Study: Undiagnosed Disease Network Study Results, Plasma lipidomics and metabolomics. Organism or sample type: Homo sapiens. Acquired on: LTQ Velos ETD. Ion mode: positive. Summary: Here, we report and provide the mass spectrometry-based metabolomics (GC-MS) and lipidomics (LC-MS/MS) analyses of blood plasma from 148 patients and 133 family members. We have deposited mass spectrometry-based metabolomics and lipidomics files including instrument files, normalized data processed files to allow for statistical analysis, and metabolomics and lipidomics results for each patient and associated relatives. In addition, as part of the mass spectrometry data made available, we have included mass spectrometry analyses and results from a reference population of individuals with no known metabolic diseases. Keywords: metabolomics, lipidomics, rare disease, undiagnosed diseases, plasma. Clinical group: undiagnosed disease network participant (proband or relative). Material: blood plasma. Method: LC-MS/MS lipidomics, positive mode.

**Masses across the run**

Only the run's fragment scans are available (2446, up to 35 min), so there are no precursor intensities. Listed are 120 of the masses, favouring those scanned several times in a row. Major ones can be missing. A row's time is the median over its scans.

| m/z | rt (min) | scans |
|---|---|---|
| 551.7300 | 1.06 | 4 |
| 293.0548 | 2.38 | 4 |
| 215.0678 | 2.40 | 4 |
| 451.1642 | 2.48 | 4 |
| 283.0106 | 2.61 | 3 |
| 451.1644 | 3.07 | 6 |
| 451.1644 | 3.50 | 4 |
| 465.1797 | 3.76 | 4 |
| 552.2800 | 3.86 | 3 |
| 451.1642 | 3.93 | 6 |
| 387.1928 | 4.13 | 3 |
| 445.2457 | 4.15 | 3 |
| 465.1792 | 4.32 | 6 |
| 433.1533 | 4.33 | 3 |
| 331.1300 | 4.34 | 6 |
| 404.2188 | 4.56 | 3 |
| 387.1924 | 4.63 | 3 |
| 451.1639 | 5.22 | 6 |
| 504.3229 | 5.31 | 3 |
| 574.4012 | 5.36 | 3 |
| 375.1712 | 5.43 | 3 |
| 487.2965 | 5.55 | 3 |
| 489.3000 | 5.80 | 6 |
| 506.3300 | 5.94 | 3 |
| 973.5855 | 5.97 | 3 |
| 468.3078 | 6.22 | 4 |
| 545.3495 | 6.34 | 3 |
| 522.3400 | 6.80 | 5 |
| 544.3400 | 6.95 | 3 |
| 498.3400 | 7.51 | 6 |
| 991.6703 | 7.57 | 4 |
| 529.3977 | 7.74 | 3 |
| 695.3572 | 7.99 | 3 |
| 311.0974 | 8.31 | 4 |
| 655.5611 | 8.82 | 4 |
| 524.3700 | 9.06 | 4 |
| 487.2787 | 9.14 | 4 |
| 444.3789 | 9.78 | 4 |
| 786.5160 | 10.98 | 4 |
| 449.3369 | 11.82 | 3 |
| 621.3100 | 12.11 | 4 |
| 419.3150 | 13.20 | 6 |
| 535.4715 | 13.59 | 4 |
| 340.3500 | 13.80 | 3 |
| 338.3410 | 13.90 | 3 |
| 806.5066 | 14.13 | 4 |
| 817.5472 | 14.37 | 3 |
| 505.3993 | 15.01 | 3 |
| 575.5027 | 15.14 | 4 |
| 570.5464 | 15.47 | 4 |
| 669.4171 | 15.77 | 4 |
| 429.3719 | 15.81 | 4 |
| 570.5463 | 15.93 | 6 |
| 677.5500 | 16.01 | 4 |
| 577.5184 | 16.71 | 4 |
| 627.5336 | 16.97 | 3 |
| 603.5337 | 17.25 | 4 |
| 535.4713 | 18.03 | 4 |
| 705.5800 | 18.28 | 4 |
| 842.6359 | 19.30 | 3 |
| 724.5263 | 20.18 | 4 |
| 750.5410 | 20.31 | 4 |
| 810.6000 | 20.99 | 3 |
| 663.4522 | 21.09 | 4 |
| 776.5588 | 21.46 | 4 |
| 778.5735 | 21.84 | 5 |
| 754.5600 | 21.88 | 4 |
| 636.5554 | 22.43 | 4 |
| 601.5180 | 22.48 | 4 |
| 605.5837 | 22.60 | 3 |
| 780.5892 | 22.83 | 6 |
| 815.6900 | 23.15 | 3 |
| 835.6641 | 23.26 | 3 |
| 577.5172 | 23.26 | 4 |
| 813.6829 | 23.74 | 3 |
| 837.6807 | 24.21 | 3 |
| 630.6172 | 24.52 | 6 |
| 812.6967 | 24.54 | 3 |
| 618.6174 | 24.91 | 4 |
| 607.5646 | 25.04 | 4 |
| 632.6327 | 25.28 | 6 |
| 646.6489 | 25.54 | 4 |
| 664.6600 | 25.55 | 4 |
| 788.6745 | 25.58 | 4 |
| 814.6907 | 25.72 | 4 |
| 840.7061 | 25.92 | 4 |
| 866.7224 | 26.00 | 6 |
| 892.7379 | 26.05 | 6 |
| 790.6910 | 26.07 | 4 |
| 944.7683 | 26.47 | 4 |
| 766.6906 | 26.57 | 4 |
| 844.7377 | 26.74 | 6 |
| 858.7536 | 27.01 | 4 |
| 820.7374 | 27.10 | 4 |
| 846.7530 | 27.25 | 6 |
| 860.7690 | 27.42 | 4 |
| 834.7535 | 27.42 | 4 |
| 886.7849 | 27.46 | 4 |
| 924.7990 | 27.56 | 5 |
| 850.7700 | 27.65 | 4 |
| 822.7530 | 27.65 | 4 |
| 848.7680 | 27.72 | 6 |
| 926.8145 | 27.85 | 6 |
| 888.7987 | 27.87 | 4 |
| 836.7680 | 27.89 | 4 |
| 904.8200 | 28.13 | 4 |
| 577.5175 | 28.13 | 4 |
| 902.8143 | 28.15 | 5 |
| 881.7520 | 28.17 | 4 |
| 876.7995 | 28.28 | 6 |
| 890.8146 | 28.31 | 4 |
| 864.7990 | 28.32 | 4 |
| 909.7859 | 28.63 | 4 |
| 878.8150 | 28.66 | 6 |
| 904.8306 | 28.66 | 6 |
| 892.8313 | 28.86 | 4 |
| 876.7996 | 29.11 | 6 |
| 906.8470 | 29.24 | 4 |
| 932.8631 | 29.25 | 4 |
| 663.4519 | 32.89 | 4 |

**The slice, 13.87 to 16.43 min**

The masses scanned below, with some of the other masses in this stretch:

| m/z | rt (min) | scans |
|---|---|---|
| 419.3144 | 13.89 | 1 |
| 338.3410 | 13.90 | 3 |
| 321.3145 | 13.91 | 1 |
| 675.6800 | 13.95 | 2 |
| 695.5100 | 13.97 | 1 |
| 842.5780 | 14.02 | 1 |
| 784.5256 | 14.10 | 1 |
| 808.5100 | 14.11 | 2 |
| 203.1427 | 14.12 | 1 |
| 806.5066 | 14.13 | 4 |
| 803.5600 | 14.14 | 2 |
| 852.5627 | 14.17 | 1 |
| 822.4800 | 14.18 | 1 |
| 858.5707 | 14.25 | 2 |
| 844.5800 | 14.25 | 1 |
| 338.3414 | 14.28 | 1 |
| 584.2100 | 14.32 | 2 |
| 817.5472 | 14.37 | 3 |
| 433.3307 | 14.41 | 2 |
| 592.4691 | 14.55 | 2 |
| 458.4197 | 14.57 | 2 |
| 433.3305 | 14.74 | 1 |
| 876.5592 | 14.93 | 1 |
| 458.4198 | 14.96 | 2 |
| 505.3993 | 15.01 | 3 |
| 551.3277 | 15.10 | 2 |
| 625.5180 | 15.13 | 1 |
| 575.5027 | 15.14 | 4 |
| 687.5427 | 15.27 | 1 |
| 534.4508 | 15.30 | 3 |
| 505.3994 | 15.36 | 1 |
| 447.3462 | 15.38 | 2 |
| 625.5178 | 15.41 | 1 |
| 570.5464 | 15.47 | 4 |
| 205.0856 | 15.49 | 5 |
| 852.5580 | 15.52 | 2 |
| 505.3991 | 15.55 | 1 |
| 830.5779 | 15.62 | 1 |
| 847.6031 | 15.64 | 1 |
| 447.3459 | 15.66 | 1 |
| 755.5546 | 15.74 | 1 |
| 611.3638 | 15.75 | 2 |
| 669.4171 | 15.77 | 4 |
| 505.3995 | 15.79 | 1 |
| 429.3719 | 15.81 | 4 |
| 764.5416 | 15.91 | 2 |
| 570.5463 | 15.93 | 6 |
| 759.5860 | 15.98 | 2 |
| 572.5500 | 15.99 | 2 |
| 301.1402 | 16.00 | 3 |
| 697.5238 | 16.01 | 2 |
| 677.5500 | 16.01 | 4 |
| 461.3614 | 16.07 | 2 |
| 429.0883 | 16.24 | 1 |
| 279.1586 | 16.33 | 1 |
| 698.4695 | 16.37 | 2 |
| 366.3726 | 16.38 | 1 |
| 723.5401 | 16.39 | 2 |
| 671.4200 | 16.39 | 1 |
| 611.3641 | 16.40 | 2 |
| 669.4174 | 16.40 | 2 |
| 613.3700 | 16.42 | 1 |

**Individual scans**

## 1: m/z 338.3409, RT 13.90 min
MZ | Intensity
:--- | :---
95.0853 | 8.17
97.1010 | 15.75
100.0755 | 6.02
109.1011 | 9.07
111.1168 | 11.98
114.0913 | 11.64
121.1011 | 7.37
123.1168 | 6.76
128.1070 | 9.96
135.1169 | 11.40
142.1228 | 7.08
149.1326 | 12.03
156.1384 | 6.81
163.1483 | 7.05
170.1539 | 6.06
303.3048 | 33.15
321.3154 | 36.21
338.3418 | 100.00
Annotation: C22H43NO, seen as [M+H]+: FA 22:1 amide.
Peaks: 97.1010 C7H13+ | 109.1011 C8H13+ | 111.1168 C8H15+ | 114.0913 C6H12NO+ | 121.1011 C9H13+ | 123.1168 C9H15+ | 128.1070 C7H14NO+ | 135.1169 C10H15+ | 142.1228 C8H16NO+ | 149.1326 C11H17+ | 156.1384 C9H18NO+ | 163.1483 C12H19+ | 170.1539 C10H20NO+ | 303.3048 C22H39+ (loss of H2O + NH3) | 321.3154 C22H41O+ (loss of NH3) | 338.3418 C22H44NO+ (precursor)

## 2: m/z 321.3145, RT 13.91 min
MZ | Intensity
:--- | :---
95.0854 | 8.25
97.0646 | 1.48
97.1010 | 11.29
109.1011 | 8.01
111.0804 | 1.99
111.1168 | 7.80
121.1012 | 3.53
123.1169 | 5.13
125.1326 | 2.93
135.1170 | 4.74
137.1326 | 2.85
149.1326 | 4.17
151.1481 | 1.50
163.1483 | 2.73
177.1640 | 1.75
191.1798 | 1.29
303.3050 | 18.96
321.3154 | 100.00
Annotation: Comes out with scan 1, and the two masses fit one molecule, C22H43NO, as [M+H]+ there and [M+H-NH3]+ here. The ion is then C22H41O+.
Peaks: 95.0854 C7H11+ | 97.0646 C6H9O+ | 97.1010 C7H13+ | 109.1011 C8H13+ | 111.0804 C7H11O+ | 111.1168 C8H15+ | 121.1012 C9H13+ | 123.1169 C9H15+ | 125.1326 C9H17+ | 135.1170 C10H15+ | 137.1326 C10H17+ | 149.1326 C11H17+ | 151.1481 C11H19+ | 163.1483 C12H19+ | 177.1640 C13H21+ | 191.1798 C14H23+ | 303.3050 C22H39+ (loss of H2O) | 321.3154 C22H41O+ (precursor)

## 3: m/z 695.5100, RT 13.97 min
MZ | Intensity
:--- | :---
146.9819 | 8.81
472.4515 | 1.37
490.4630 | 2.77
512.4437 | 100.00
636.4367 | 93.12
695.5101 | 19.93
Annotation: Ion C37H73N2NaO6P+, likely [M+Na]+ of C37H73N2O6P; structure open. Likely class: Sphingolipids.
Peaks: 146.9819 C2H5NaO4P+ | 512.4437 C32H59NNaO2+ | 636.4367 C34H64NNaO6P+ (loss of C3H9N) | 695.5101 C37H73N2NaO6P+ (precursor)

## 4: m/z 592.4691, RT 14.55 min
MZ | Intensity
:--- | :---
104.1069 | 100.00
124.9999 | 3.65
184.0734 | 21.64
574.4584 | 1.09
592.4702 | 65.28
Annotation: [M+H]+ of LPC O-24:1, C32H66NO6P.
Peaks: 104.1069 C5H14NO+ | 184.0734 C5H15NO4P+ | 592.4702 C32H67NO6P+ (precursor)

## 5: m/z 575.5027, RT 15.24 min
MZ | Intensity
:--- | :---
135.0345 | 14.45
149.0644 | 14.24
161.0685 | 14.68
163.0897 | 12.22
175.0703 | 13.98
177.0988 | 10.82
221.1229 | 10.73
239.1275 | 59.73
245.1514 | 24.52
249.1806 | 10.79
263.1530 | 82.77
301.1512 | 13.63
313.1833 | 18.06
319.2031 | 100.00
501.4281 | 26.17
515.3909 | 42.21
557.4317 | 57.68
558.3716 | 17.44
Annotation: Ion formula C37H67O4+; adduct and structure open. This scan alone may not settle the call.

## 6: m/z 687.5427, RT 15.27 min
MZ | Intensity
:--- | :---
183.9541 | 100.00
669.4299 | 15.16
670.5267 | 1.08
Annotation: Ion formula C38H76N2O6P+; adduct and structure open. This scan alone may not settle the call.

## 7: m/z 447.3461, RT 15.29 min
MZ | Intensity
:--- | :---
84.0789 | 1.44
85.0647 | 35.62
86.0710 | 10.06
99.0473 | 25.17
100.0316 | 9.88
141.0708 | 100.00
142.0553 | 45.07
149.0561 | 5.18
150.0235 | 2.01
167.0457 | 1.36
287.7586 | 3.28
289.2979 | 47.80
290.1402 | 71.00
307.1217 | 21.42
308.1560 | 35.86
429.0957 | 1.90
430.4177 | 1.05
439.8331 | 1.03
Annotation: Best ion formula, uncertain: C28H47O4+. Much of the strong signal is not assigned to this ion.

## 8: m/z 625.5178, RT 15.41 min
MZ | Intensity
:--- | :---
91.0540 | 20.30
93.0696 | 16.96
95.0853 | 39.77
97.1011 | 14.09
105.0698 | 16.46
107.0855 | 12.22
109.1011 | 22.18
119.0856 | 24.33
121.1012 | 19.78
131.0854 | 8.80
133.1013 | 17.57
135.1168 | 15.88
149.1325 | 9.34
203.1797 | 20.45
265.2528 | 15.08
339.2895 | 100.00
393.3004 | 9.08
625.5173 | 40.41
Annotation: Ion C41H69O4+, likely [M+H-H2O]+ of C41H70O5; structure open. Likely class: Glycerolipids.
Peaks: 91.0540 C7H7+ | 93.0696 C7H9+ | 95.0853 C7H11+ | 97.1011 C7H13+ | 105.0698 C8H9+ | 107.0855 C8H11+ | 109.1011 C8H13+ | 119.0856 C9H11+ | 121.1012 C9H13+ | 131.0854 C10H11+ | 133.1013 C10H13+ | 135.1168 C10H15+ | 149.1325 C11H17+ | 203.1797 C15H23+ | 265.2528 C18H33O+ | 339.2895 C21H39O3+ | 393.3004 C24H41O4+ | 625.5173 C41H69O4+ (precursor)

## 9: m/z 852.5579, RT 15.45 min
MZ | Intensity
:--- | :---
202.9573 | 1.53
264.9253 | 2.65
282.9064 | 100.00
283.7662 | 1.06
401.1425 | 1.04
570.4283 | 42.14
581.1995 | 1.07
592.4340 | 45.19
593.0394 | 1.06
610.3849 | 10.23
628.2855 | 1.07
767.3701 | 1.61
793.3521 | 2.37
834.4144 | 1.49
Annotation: Best ion formula, uncertain: C43H83NO13P+. This ion alone may not settle the call. Much of the strong signal is not assigned to this ion.

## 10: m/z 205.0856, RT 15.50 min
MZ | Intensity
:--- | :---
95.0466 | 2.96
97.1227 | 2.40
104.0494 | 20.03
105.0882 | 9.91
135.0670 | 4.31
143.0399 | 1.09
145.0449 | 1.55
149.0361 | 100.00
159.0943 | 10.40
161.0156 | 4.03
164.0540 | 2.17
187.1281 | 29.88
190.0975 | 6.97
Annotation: Best ion formula, uncertain: C12H13O3+. This scan alone may not settle the call. Much of the strong signal is not assigned to this ion.

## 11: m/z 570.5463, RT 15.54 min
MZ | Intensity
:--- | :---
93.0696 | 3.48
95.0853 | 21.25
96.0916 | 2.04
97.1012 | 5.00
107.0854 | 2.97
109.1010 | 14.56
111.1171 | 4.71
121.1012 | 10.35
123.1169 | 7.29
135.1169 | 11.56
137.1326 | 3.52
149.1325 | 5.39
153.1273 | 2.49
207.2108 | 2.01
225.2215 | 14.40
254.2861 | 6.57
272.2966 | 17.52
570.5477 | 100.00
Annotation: By mass alone: 153.1273 C10H17O+, 149.1325 C11H17+, 137.1326 C10H17+, 135.1169 C10H15+, 123.1169 C9H15+, 121.1012 C9H13+, 111.1171 C8H15+, 109.1010 C8H13+, 107.0854 C8H11+, 97.1012 C7H13+, 95.0853 C7H11+, 93.0696 C7H9+. No confident formula. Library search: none.

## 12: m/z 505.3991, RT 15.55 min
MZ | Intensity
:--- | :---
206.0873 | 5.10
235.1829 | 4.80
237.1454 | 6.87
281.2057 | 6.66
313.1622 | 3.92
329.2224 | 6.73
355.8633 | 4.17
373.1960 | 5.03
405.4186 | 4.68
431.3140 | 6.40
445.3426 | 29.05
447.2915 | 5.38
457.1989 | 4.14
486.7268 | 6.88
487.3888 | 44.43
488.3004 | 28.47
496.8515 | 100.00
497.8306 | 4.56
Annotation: Best ion formula, uncertain: C30H53N2O4+. This scan alone may not settle the call. Much of the strong signal is not assigned to this ion.

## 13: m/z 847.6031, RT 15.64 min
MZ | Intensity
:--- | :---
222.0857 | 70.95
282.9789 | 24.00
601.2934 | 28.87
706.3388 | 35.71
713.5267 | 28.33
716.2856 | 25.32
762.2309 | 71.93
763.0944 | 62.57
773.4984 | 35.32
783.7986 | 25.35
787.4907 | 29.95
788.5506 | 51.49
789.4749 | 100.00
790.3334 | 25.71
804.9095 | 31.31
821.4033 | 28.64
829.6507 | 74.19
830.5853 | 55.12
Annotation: Best ion formula, uncertain: C48H83N2O10+. This scan alone may not settle the call. Much of the strong signal is not assigned to this ion.

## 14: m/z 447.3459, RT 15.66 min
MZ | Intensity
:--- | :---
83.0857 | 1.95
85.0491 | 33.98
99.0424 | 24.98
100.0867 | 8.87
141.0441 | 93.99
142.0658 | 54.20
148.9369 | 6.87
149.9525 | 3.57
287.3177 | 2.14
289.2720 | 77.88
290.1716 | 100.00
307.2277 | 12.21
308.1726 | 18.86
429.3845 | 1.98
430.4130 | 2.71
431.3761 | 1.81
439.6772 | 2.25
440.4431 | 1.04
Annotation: Best ion formula, uncertain: C28H47O4+. This scan alone may not settle the call. Much of the strong signal is not assigned to this ion.

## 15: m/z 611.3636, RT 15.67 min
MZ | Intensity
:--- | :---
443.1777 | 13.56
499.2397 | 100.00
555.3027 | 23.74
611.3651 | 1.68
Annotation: Best ion formula, uncertain: C40H52O3P+. Likely class: Benzene and substituted derivatives.
Candidates for C40H51O3P [M+H]+, with the chance of each: CC(C)(C)c1ccc(OP(Oc2ccc(-c3ccccc3)cc2)Oc2ccc(C(C)(C)C)cc2C(C)(C)C)c(C(C)(C)C)c1 (in silico) 10% | something else 90%
Peaks: 443.1777 C28H28O3P+ | 499.2397 C32H36O3P+ | 555.3027 C36H44O3P+ (loss of C4H8) | 611.3651 C40H52O3P+ (precursor)

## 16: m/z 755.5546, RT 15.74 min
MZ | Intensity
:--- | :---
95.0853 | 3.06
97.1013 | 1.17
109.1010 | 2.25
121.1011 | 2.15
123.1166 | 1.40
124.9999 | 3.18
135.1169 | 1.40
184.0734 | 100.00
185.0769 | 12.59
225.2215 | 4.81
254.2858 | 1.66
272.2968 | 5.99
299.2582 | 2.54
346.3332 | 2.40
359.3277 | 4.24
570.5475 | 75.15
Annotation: Tentative formulas, best first: C45H75N2O7+ 0.08. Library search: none.

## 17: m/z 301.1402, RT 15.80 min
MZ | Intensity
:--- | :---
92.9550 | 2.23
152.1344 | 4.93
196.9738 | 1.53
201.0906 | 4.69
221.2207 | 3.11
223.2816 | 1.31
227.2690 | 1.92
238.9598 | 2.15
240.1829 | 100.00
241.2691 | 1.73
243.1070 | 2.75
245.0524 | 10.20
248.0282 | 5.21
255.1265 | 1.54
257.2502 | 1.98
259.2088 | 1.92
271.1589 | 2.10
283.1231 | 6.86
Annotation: Best ion formula, uncertain: C16H22NaO4+. This scan alone may not settle the call.

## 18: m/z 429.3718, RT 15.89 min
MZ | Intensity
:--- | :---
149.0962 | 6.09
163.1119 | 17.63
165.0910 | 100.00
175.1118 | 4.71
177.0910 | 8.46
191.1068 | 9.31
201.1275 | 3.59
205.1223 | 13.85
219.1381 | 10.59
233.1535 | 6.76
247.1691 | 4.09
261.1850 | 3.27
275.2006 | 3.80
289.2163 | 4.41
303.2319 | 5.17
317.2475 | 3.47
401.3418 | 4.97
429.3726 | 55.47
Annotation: Ion formula C29H49O2+; adduct and structure open. Likely class: Prenol lipids.
Peaks: 149.0962 C10H13O+ | 163.1119 C11H15O+ | 165.0910 C10H13O2+ | 175.1118 C12H15O+ | 177.0910 C11H13O2+ | 191.1068 C12H15O2+ | 205.1223 C13H17O2+ | 219.1381 C14H19O2+ | 233.1535 C15H21O2+ | 247.1691 C16H23O2+ | 289.2163 C19H29O2+ | 303.2319 C20H31O2+ | 401.3418 C27H45O2+ (loss of C2H4) | 429.3726 C29H49O2+ (precursor)

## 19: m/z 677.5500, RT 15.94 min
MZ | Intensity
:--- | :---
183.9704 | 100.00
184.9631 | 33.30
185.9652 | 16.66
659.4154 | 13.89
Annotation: Reads as inorganic or metal-containing ion. This scan alone may not settle the call.

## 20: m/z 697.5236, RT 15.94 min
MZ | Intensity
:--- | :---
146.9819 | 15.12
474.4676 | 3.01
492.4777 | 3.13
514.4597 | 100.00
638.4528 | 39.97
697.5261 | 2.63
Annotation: [M+Na]+ of SM 32:1;O2, C37H75N2O6P.
Peaks: 146.9819 C2H5NaO4P+ | 514.4597 C32H61NNaO2+ | 638.4528 C34H66NNaO6P+ (loss of C3H9N) | 697.5261 C37H75N2NaO6P+ (precursor)

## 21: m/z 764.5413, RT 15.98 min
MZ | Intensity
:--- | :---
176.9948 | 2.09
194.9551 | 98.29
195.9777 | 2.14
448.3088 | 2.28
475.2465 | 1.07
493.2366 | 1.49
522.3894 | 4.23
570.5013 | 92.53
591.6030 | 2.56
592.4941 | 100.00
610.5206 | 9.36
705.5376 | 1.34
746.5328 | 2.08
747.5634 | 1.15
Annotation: Tentatively the lipid PS 34:0 (C40H78NO10P, [M+H]+). This scan alone may not settle the call.
Peaks: 570.5013 C34H69NO3P+ | 592.4941 C36H66NO5+

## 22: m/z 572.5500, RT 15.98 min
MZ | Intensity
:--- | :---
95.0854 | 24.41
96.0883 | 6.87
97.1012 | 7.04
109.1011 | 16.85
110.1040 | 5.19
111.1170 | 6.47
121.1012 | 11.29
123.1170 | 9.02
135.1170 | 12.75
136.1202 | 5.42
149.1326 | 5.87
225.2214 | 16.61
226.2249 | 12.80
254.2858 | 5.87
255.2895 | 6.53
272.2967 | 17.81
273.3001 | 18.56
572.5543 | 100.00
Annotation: By mass alone: 149.1326 C11H17+, 135.1170 C10H15+, 123.1170 C9H15+, 121.1012 C9H13+, 111.1170 C8H15+, 109.1011 C8H13+, 97.1012 C7H13+, 95.0854 C7H11+. No confident formula. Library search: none.

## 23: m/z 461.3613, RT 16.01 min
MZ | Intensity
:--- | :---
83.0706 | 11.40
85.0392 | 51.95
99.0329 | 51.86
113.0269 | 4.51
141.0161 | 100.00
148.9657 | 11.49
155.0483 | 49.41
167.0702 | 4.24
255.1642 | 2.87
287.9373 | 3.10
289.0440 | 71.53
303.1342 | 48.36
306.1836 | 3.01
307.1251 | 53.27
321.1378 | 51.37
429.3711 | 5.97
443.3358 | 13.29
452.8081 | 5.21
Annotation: Best ion formula, uncertain: C29H49O4+. This scan alone may not settle the call. Much of the strong signal is not assigned to this ion.

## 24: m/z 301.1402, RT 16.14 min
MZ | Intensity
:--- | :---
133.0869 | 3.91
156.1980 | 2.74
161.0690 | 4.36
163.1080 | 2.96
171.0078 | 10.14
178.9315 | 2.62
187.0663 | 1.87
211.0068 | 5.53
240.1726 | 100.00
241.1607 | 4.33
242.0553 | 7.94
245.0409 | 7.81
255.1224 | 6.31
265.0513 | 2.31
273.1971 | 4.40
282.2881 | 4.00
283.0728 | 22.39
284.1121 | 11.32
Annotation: Ion formula C16H22NaO4+; adduct and structure open. This ion alone may not settle the call.

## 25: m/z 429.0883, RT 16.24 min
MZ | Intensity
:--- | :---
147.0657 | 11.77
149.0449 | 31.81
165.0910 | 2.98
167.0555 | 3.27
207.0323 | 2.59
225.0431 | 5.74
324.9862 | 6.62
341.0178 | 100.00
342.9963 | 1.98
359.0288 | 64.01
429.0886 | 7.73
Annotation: Reads as siloxane background ion.

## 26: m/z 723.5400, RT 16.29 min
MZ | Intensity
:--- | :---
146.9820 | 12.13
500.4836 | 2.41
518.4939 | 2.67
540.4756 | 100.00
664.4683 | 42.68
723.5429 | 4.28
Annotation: Tentatively the lipid SM 34:2;O2 (C39H77N2O6P, [M+Na]+).
Peaks: 146.9820 C2H5NaO4P+ | 540.4756 C34H63NNaO2+ | 664.4683 C36H68NNaO6P+ (loss of C3H9N) | 723.5429 C39H77N2NaO6P+ (precursor)

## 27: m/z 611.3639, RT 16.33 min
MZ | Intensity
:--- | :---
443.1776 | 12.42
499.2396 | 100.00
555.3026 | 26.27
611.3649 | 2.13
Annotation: Best ion formula, uncertain: C40H52O3P+.
Candidates for C40H51O3P [M+H]+, with the chance of each: CC(C)(C)c1ccc(OP(Oc2ccc(-c3ccccc3)cc2)Oc2ccc(C(C)(C)C)cc2C(C)(C)C)c(C(C)(C)C)c1 (in silico) 10% | something else 90%
Peaks: 443.1776 C28H28O3P+ | 499.2396 C32H36O3P+ | 555.3026 C36H44O3P+ (loss of C4H8) | 611.3649 C40H52O3P+ (precursor)

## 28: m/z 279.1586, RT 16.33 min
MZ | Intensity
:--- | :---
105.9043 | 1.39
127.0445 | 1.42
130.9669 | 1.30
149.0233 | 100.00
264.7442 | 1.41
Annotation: Ion C16H23O4+, likely [M+H]+ of C16H22O4; structure open. Likely class: Benzene and substituted derivatives.
Candidates for C16H22O4 [M+H]+, with the chance of each: Dibutyl phthalate, CCCCOC(=O)c1ccccc1C(=O)OCCCC 27% | Diisobutyl phthalate, CC(C)COC(=O)c1ccccc1C(=O)OCC(C)C 7% | Octyl hydrogen phthalate, CCCCCCCCOC(=O)c1ccccc1C(=O)O 7% | something else 59%
Peaks: 149.0233 C8H5O3+

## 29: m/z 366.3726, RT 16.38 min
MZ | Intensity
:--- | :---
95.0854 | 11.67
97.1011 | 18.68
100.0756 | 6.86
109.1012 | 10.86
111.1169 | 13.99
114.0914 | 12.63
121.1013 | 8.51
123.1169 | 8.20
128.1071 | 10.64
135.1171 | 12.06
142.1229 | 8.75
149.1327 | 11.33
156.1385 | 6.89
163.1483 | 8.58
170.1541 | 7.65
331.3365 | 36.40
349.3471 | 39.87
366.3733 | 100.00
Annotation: Ion C24H48NO+, likely [M+H]+ of C24H47NO; structure open. Likely class: Fatty Acyls.
Peaks: 95.0854 C7H11+ | 97.1011 C7H13+ | 100.0756 C5H10NO+ | 109.1012 C8H13+ | 111.1169 C8H15+ | 114.0914 C6H12NO+ | 121.1013 C9H13+ | 123.1169 C9H15+ | 128.1071 C7H14NO+ | 135.1171 C10H15+ | 142.1229 C8H16NO+ | 149.1327 C11H17+ | 156.1385 C9H18NO+ | 163.1483 C12H19+ | 170.1541 C10H20NO+ | 331.3365 C24H43+ (loss of H2O + NH3) | 349.3471 C24H45O+ (loss of NH3) | 366.3733 C24H48NO+ (precursor)

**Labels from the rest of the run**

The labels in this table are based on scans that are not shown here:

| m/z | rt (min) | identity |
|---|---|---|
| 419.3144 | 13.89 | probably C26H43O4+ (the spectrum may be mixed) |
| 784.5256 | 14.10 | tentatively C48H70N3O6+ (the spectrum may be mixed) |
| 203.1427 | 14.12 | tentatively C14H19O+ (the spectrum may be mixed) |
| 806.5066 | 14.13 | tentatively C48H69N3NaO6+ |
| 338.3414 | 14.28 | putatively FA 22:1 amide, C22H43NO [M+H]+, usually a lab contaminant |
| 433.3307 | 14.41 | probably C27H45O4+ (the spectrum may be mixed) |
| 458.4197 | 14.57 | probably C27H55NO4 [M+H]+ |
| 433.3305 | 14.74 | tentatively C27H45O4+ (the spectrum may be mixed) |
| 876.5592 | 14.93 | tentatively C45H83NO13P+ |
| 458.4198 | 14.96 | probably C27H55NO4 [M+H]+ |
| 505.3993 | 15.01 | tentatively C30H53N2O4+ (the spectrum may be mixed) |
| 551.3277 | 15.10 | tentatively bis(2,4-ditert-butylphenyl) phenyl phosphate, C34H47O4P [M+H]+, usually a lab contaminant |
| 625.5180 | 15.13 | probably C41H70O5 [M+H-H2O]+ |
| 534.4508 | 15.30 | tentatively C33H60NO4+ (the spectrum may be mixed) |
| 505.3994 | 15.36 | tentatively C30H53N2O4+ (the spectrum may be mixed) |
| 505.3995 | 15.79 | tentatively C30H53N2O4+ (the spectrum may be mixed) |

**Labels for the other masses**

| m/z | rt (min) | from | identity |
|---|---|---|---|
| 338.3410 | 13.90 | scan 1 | putatively FA 22:1 amide, C22H43NO [M+H]+, usually a lab contaminant |
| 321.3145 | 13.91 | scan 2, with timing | probably [M+H-NH3]+ of the molecule that gives 338.3410 (putatively FA 22:1 amide), usually a lab contaminant |
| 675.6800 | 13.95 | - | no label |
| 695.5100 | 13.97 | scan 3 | probably C37H73N2O6P [M+Na]+ |
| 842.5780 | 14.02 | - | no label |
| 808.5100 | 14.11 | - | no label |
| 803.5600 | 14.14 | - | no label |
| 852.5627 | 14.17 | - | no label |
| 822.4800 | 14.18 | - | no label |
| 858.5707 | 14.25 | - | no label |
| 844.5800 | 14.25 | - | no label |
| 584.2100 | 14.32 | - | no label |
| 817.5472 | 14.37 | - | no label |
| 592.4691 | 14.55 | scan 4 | LPC O-24:1, C32H66NO6P [M+H]+ |
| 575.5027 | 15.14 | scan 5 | probably C37H67O4+ |
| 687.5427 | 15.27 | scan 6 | probably C38H76N2O6P+ |
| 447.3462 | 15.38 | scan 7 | tentatively C28H47O4+ (the spectrum may be mixed) |
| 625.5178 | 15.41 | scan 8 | probably C41H70O5 [M+H-H2O]+ |
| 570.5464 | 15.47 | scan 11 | no label |
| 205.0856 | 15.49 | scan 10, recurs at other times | tentatively C12H13O3+ (the spectrum may be mixed) (perhaps background, or a peak's tail) |
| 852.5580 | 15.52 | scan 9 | tentatively C43H83NO13P+ (the spectrum may be mixed) |
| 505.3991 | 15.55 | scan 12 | tentatively C30H53N2O4+ (the spectrum may be mixed) |
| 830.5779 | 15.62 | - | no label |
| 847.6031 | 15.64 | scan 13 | tentatively C48H83N2O10+ (the spectrum may be mixed) |
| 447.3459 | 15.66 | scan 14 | tentatively C28H47O4+ (the spectrum may be mixed) |
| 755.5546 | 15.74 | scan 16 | no label |
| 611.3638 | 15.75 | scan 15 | tentatively C40H52O3P+ |
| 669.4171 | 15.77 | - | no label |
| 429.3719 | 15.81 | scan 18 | C29H49O2+ |
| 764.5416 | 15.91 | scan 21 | tentatively PS 34:0, C40H78NO10P [M+H]+ |
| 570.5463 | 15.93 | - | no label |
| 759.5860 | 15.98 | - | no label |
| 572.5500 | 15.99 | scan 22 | no label |
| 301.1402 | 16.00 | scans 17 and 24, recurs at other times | tentatively C16H22NaO4+ (perhaps background, or a peak's tail) |
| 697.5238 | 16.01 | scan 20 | SM 32:1;O2, C37H75N2O6P [M+Na]+ |
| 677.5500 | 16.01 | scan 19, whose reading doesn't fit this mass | no label |
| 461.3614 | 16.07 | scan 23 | tentatively C29H49O4+ (the spectrum may be mixed) |
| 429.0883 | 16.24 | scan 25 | probably a siloxane background ion |
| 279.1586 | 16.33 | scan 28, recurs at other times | probably C16H22O4 [M+H]+ (perhaps background, or a peak's tail) |
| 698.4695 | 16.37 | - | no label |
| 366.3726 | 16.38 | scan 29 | probably C24H47NO [M+H]+ |
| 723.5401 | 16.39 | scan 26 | tentatively SM 34:2;O2, C39H77N2O6P [M+Na]+ |
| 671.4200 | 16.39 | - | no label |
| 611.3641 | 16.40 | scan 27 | tentatively C40H52O3P+ |
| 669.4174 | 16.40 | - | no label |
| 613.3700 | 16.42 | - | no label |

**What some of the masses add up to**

- At 13.90 min, 2 masses probably come from one molecule, putatively FA 22:1 amide (C22H43NO), usually a lab contaminant: 338.3410 [M+H]+ and 321.3145 [M+H-NH3]+.